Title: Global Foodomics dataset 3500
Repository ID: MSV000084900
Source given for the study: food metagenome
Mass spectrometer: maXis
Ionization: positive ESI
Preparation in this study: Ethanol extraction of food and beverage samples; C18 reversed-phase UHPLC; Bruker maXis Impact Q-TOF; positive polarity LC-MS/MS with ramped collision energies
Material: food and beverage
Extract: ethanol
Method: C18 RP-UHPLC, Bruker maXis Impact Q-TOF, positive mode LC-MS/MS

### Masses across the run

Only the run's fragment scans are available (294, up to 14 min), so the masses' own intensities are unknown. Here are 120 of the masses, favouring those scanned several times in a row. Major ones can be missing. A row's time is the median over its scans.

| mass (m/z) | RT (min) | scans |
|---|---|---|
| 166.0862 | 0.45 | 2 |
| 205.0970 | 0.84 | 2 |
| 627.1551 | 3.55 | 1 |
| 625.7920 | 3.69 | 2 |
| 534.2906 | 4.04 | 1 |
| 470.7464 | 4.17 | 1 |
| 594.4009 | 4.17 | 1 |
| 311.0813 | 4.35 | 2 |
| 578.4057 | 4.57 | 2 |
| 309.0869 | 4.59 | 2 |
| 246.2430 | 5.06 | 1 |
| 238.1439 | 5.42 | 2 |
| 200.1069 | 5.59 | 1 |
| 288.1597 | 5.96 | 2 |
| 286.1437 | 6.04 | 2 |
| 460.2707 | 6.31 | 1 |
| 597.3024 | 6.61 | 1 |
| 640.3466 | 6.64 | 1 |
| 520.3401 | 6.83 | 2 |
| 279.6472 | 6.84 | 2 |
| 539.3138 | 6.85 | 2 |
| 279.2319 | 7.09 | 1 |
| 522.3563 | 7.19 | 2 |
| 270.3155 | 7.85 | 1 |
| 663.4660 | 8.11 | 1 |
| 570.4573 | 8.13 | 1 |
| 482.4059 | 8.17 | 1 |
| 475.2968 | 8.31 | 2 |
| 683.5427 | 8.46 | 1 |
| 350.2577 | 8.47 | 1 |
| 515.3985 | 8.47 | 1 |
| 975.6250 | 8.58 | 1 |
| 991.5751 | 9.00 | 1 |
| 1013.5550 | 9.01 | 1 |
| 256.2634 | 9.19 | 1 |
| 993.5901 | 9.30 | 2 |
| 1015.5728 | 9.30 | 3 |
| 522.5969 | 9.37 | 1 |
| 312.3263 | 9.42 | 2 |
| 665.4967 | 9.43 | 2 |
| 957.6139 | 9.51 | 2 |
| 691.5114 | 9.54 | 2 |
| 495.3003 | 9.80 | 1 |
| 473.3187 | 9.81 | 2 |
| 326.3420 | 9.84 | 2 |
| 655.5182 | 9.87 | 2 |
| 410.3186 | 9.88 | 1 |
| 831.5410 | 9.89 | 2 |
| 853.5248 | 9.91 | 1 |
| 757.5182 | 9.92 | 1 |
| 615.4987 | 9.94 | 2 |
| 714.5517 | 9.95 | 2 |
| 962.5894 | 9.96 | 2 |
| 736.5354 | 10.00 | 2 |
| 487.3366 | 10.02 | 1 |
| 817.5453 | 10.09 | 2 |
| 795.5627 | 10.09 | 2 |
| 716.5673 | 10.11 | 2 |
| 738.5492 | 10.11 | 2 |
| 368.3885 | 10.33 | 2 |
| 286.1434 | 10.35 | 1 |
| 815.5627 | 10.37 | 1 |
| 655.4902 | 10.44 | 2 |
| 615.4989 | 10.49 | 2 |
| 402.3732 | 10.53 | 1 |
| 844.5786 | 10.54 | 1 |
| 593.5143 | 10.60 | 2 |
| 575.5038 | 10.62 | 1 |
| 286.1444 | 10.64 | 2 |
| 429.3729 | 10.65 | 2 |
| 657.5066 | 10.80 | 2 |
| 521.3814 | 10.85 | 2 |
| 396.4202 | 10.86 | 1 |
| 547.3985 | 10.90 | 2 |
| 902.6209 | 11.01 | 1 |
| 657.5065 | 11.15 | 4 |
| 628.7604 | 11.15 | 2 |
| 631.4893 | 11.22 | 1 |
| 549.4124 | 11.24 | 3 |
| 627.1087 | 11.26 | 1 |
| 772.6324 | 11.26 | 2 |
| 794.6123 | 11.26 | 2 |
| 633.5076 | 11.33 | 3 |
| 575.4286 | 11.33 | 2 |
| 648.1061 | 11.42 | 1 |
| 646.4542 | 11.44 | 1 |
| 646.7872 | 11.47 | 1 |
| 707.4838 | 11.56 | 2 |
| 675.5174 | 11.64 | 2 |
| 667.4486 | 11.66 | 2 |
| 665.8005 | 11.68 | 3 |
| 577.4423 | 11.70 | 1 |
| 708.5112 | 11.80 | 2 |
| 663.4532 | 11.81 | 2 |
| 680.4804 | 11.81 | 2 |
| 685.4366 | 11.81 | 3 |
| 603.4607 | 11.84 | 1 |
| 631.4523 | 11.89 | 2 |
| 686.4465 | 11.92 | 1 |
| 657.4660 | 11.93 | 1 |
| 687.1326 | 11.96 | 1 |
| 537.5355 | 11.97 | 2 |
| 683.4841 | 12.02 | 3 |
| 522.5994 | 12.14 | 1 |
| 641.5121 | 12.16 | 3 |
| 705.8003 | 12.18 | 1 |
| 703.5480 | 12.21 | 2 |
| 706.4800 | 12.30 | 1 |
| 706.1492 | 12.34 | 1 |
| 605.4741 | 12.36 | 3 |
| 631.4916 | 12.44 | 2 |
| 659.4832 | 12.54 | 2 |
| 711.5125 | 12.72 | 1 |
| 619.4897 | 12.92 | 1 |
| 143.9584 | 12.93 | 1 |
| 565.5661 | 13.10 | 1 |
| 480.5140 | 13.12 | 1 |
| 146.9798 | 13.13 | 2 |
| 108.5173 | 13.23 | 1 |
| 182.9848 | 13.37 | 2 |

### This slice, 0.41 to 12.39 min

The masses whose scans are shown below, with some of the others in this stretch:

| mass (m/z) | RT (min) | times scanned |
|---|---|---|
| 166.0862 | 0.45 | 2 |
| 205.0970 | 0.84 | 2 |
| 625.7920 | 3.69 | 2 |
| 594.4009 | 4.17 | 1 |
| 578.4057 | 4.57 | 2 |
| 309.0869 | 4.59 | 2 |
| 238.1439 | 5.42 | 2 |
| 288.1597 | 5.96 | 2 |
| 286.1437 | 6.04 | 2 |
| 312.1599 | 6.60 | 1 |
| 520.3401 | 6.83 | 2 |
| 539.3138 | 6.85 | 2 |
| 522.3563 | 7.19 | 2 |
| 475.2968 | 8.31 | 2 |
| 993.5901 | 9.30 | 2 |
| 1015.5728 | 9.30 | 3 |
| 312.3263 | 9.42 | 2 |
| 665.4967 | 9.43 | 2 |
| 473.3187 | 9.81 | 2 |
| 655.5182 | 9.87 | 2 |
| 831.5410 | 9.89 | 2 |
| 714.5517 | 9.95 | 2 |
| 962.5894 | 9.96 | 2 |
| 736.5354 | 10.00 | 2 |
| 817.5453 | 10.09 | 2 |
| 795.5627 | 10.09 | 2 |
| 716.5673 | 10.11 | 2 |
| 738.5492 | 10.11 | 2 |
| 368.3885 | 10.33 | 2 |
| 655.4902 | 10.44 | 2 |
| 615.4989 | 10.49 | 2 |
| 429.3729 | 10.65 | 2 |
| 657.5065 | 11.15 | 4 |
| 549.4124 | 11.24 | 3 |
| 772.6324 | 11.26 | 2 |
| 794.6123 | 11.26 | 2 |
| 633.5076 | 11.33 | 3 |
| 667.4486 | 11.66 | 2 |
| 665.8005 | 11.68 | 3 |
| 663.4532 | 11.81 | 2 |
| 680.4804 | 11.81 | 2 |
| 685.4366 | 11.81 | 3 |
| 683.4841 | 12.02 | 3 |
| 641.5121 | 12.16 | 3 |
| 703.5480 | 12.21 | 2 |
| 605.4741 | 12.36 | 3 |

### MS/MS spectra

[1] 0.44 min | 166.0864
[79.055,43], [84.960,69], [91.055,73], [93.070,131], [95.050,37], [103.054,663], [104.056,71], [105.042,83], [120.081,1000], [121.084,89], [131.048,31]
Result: [M+H]+ of Phenylalanine (C9H11NO2); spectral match. NC(Cc1ccccc1)C(=O)O. Class: Organic acids and derivatives / Carboxylic acids and derivatives.
Peak formulas, by exact mass:
  m/z 79.055 C6H7+ (loss of C3H5NO2)
  m/z 93.070 C7H9+ (loss of C2H3NO2)
  m/z 95.050 C6H7O+ (loss of C3H5NO)
  m/z 103.054 C8H7+ (loss of CH5NO2)
  m/z 120.081 C8H10N+ phenylalanine immonium

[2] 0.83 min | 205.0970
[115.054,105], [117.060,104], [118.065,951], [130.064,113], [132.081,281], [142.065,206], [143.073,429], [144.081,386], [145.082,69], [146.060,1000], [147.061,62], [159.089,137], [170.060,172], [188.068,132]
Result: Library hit: Tryptophan; C11H12N2O2; [M+H]+; NC(Cc1c[nH]c2ccccc12)C(=O)O. Belongs to Indoles and derivatives.
Peak formulas, by exact mass:
  m/z 115.054 C9H7+ (loss of C2H6N2O2)
  m/z 118.065 C8H8N+ (loss of C3H5NO2)
  m/z 130.064 C9H8N+ indolylmethyl (quinolinium)
  m/z 132.081 C9H10N+ (loss of C2H3NO2)
  m/z 142.065 C10H8N+ (loss of CH5NO2)
  m/z 143.073 C10H9N+•
  m/z 144.081 C10H10N+ (loss of CH3NO2)
  m/z 146.060 C9H8NO+ (loss of C2H5NO)
  m/z 170.060 C11H8NO+ (loss of H2O + NH3)

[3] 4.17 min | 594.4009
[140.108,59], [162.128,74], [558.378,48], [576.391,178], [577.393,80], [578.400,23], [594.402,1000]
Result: Losses from the precursor: 2 H2O to 558.378. By mass alone: 162.128 C11H16N+.

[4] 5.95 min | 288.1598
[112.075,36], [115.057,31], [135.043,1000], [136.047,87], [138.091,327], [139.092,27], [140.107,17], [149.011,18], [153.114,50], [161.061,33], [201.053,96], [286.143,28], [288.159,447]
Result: Putatively Piperanine (C17H21NO3, [M+H]+): O=C(C=CCCc1ccc2c(c1)OCO2)N1CCCCC1. (Benzodioxoles).
Peak formulas, by exact mass:
  m/z 135.043 C8H7O2+ methylenedioxybenzyl or methoxybenzoyl
  m/z 138.091 C8H12NO+
  m/z 140.107 C8H14NO+
  m/z 288.159 C17H22NO3+ (precursor)

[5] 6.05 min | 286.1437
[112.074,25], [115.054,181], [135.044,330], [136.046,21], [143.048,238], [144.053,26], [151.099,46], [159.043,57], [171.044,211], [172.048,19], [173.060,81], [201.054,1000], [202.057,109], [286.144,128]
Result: [M+H]+, C17H19NO3, O=C(C=CC=Cc1ccc2c(c1)OCO2)N1CCCCC1, Piperine [level 2]. Belongs to Alkaloids and derivatives.
Peak formulas, by exact mass:
  m/z 115.054 C9H7+
  m/z 135.044 C8H7O2+
  m/z 143.048 C10H7O+
  m/z 159.043 C10H7O2+
  m/z 171.044 C11H7O2+
  m/z 173.060 C11H9O2+
  m/z 201.054 C12H9O3+ (loss of C5H11N)
  m/z 286.144 C17H20NO3+ (precursor)

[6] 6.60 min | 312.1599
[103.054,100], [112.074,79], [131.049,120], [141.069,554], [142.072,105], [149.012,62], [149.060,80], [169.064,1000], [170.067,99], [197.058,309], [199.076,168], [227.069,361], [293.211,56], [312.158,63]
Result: The ion is C19H22NO3+. Likely class: Benzodioxoles. This scan alone may not settle the call.
Peak formulas, by exact mass:
  m/z 103.054 C8H7+
  m/z 131.049 C9H7O+
  m/z 141.069 C11H9+
  m/z 149.060 C9H9O2+
  m/z 169.064 C12H9O+
  m/z 227.069 C14H11O3+ (loss of C5H11N)
  m/z 312.158 C19H22NO3+ (precursor)

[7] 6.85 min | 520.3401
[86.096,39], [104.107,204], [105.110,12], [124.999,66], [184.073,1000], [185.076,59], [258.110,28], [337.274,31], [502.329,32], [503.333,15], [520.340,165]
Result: Fragments are those of a lysophosphatidylcholine. Mass fits LPC 18:2, C26H50NO7P, as [M+H]+.
Peak formulas, by exact mass:
  m/z 104.107 C5H14NO+
  m/z 124.999 C2H6O4P+
  m/z 184.073 C5H15NO4P+
  m/z 520.340 C26H51NO7P+ (precursor)

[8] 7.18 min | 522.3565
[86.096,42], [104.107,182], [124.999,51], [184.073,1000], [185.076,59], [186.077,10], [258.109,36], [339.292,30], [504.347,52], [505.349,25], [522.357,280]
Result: Fragments are those of a lysophosphatidylcholine. Mass fits LPC 18:1, C26H52NO7P, as [M+H]+.
Peak formulas, by exact mass:
  m/z 86.096 C5H12N+
  m/z 104.107 C5H14NO+
  m/z 124.999 C2H6O4P+
  m/z 184.073 C5H15NO4P+
  m/z 522.357 C26H53NO7P+ (precursor)

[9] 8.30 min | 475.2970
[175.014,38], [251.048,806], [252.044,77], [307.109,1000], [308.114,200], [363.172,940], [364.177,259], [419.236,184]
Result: Likely formula C28H43O4P ([M+H]+, ion C28H44O4P+). Likely class: Organic phosphoric acids and derivatives.
Peak formulas, by exact mass:
  m/z 307.109 C16H20O4P+
  m/z 363.172 C20H28O4P+

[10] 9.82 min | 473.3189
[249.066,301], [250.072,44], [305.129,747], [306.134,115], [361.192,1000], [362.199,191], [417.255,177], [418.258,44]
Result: Likely formula C29H45O3P ([M+H]+, ion C29H46O3P+). Likely class: Benzene and substituted derivatives.
Peak formulas, by exact mass:
  m/z 249.066 C13H14O3P+
  m/z 305.129 C17H22O3P+
  m/z 361.192 C21H30O3P+
  m/z 362.199 C21H31O3P+•
  m/z 417.255 C25H38O3P+ (loss of C4H8)
Structure candidates for C29H45O3P [M+H]+, most likely first:
  CC(C)(C)c1ccc(OP(C)(=O)Oc2ccc(C(C)(C)C)cc2C(C)(C)C)c(C(C)(C)C)c1 25%
  bis(2,4-ditert-butylphenyl) methyl phosphite, COP(Oc1ccc(C(C)(C)C)cc1C(C)(C)C)Oc1ccc(C(C)(C)C)cc1C(C)(C)C 14%
  Cc1cc(C(C)(C)C)c(OP(O)Oc2ccc(C(C)(C)C)cc2C(C)(C)C)c(C(C)(C)C)c1 11%
  other 50%

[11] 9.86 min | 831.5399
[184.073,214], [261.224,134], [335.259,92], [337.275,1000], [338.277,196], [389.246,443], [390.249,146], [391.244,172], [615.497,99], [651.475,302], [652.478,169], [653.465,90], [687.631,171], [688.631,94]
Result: Losses from the precursor: C6H12O6 to 651.475.

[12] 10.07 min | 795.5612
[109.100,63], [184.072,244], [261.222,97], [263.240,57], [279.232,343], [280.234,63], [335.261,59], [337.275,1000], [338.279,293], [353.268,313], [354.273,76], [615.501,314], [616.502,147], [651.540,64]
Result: By mass alone: 109.100 C8H13+.

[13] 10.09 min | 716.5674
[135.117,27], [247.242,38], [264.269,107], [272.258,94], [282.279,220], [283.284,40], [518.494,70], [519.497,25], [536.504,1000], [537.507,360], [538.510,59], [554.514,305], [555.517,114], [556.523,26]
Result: Likely formula C40H77NO9 ([M+H]+, ion C40H78NO9+). Likely class: Sphingolipids.
Peak formulas, by exact mass:
  m/z 272.258 C16H34NO2+
  m/z 536.504 C34H66NO3+
  m/z 554.514 C34H68NO4+

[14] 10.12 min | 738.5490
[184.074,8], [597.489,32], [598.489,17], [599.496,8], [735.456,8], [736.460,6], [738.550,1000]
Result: Comes out with scan 13, and together they fit one molecule, C40H77NO9, as [M+H]+ there and [M+Na]+ here. Likely the lipid HexCer 34:1;O3 (C40H77NO9, [M+Na]+). Another ion of the same compound would help confirm this.
Peak formulas, by exact mass:
  m/z 599.496 C37H68NaO4+
  m/z 738.550 C40H77NNaO9+ (precursor)

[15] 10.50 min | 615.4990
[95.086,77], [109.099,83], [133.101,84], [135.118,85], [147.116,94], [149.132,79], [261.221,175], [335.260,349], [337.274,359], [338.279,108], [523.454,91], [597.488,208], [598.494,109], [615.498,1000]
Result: Ion formula probably C39H67O5+.
Peak formulas, by exact mass:
  m/z 133.101 C10H13+
  m/z 147.116 C11H15+
  m/z 149.132 C11H17+
  m/z 261.221 C18H29O+
  m/z 337.274 C21H37O3+
  m/z 597.488 C39H65O4+ (loss of H2O)
  m/z 598.494 C39H66O4+•
  m/z 615.498 C39H67O5+ (precursor)

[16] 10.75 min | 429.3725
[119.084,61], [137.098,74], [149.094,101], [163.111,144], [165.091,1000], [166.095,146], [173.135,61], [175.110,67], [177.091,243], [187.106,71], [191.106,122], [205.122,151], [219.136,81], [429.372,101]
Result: The ion is C29H49O2+. Likely class: Prenol lipids.
Peak formulas, by exact mass:
  m/z 119.084 C9H11+
  m/z 163.111 C11H15O+
  m/z 165.091 C10H13O2+
  m/z 175.110 C12H15O+
  m/z 177.091 C11H13O2+
  m/z 191.106 C12H15O2+
  m/z 205.122 C13H17O2+
  m/z 219.136 C14H19O2+
  m/z 429.372 C29H49O2+ (precursor)
Structure candidates for C29H48O2 [M+H]+, most likely first:
  Cc1c(C)c2c(c(C)c1O)CCC(C)(C=CCC(C)CCCC(C)CCCC(C)C)O2 26%
  other 74%

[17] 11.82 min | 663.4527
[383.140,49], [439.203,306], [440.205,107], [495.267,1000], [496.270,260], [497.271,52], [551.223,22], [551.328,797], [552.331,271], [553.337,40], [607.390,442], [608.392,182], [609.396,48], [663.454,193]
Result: [M+H]+ of Tris(2,4-di-tert-butylphenyl)phosphate (C42H63O4P); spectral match. CC(C)(C)c1ccc(OP(=O)(Oc2ccc(C(C)(C)C)cc2C(C)(C)C)Oc2ccc(C(C)(C)C)cc2C(C)(C)C)c(C(C)(C)C)c1. Compound class: Organic phosphoric acids and derivatives.
Peak formulas, by exact mass:
  m/z 383.140 C22H24O4P+
  m/z 439.203 C26H32O4P+
  m/z 551.328 C34H48O4P+
  m/z 607.390 C38H56O4P+ (loss of C4H8)
  m/z 663.454 C42H64O4P+ (precursor)

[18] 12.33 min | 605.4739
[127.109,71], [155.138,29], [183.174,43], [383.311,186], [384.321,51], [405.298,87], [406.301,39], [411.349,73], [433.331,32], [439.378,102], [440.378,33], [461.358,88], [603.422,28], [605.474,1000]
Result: Likely formula C35H66O6 ([M+Na]+, ion C35H66NaO6+). Likely class: Glycerolipids.
Peak formulas, by exact mass:
  m/z 183.174 C12H23O+
  m/z 383.311 C21H44NaO4+
  m/z 405.298 C23H42NaO4+
  m/z 439.378 C27H51O4+
  m/z 461.358 C27H50NaO4+
  m/z 605.474 C35H66NaO6+ (precursor)

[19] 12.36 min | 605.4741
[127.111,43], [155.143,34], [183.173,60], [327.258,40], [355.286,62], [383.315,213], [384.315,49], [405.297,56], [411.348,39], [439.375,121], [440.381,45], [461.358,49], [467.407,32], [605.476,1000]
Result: Likely formula C35H66O6 ([M+Na]+, ion C35H66NaO6+). Likely class: Glycerolipids.
Peak formulas, by exact mass:
  m/z 127.111 C8H15O+
  m/z 155.143 C10H19O+
  m/z 183.173 C12H23O+
  m/z 383.315 C23H43O4+
  m/z 405.297 C23H42NaO4+
  m/z 461.358 C27H50NaO4+
  m/z 605.476 C35H66NaO6+ (precursor)

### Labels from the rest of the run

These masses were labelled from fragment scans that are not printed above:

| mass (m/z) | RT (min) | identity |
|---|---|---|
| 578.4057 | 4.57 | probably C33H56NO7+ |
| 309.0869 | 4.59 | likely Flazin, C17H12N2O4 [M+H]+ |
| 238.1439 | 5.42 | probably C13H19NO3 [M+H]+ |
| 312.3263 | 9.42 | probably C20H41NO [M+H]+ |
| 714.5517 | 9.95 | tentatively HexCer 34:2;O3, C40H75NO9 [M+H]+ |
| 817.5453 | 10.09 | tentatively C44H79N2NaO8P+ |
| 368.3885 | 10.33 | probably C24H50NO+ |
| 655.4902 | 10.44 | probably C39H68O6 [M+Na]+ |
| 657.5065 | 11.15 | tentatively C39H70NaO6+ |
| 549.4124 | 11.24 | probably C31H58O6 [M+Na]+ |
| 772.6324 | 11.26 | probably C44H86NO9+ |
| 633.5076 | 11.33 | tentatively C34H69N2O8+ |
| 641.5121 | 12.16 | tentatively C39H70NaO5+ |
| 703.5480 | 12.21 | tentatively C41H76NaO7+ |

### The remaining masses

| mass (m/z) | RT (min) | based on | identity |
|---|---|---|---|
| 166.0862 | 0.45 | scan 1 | putatively Phenylalanine, C9H11NO2 [M+H]+ |
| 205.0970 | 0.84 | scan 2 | putatively Tryptophan, C11H12N2O2 [M+H]+ |
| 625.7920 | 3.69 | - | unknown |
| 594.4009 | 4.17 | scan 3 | unknown |
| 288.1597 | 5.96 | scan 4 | putatively Piperanine, C17H21NO3 [M+H]+ |
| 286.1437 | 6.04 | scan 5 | putatively Piperine, C17H19NO3 [M+H]+ |
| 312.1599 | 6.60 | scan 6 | probably C19H22NO3+ |
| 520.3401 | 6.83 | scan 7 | LPC 18:2, C26H50NO7P [M+H]+ |
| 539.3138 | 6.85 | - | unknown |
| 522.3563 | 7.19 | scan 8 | LPC 18:1, C26H52NO7P [M+H]+ |
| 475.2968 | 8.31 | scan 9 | probably C28H43O4P [M+H]+ |
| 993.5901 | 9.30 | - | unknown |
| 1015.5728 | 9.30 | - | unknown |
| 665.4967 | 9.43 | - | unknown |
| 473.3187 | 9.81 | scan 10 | probably C29H45O3P [M+H]+ |
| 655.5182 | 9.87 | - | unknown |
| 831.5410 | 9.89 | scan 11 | unknown |
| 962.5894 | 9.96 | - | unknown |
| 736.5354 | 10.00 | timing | probably [M+Na]+ of the molecule that gives 714.5517 (tentatively HexCer 34:2;O3) |
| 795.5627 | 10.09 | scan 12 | unknown |
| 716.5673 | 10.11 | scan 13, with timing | probably [M+H]+ of the molecule that gives 738.5492 (likely HexCer 34:1;O3) |
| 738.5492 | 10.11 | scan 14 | likely HexCer 34:1;O3, C40H77NO9 [M+Na]+ |
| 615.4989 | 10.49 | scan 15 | tentatively C39H67O5+ |
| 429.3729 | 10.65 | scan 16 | C29H49O2+ |
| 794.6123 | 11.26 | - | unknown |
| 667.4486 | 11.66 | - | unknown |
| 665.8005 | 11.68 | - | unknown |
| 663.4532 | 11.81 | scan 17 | putatively Tris(2,4-di-tert-butylphenyl)phosphate, C42H63O4P [M+H]+, usually a lab contaminant |
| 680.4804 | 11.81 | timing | probably [M+NH4]+ of the molecule that gives 663.4532 (putatively Tris(2,4-di-tert-butylphenyl)phosphate), usually a lab contaminant |
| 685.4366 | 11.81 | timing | probably [M+Na]+ of the molecule that gives 663.4532 (putatively Tris(2,4-di-tert-butylphenyl)phosphate), usually a lab contaminant |
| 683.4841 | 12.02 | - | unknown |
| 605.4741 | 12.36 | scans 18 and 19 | probably C35H66O6 [M+Na]+ |

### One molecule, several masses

- At 9.95 min, 2 masses probably come from one molecule, tentatively HexCer 34:2;O3 (C40H75NO9): 714.5517 [M+H]+ and 736.5354 [M+Na]+.
- At 10.11 min, 2 masses probably come from one molecule, likely HexCer 34:1;O3 (C40H77NO9): 738.5492 [M+Na]+ and 716.5673 [M+H]+.
- At 11.81 min, 3 masses probably come from one molecule, putatively Tris(2,4-di-tert-butylphenyl)phosphate (C42H63O4P), usually a lab contaminant: 663.4532 [M+H]+, 685.4366 [M+Na]+ and 680.4804 [M+NH4]+.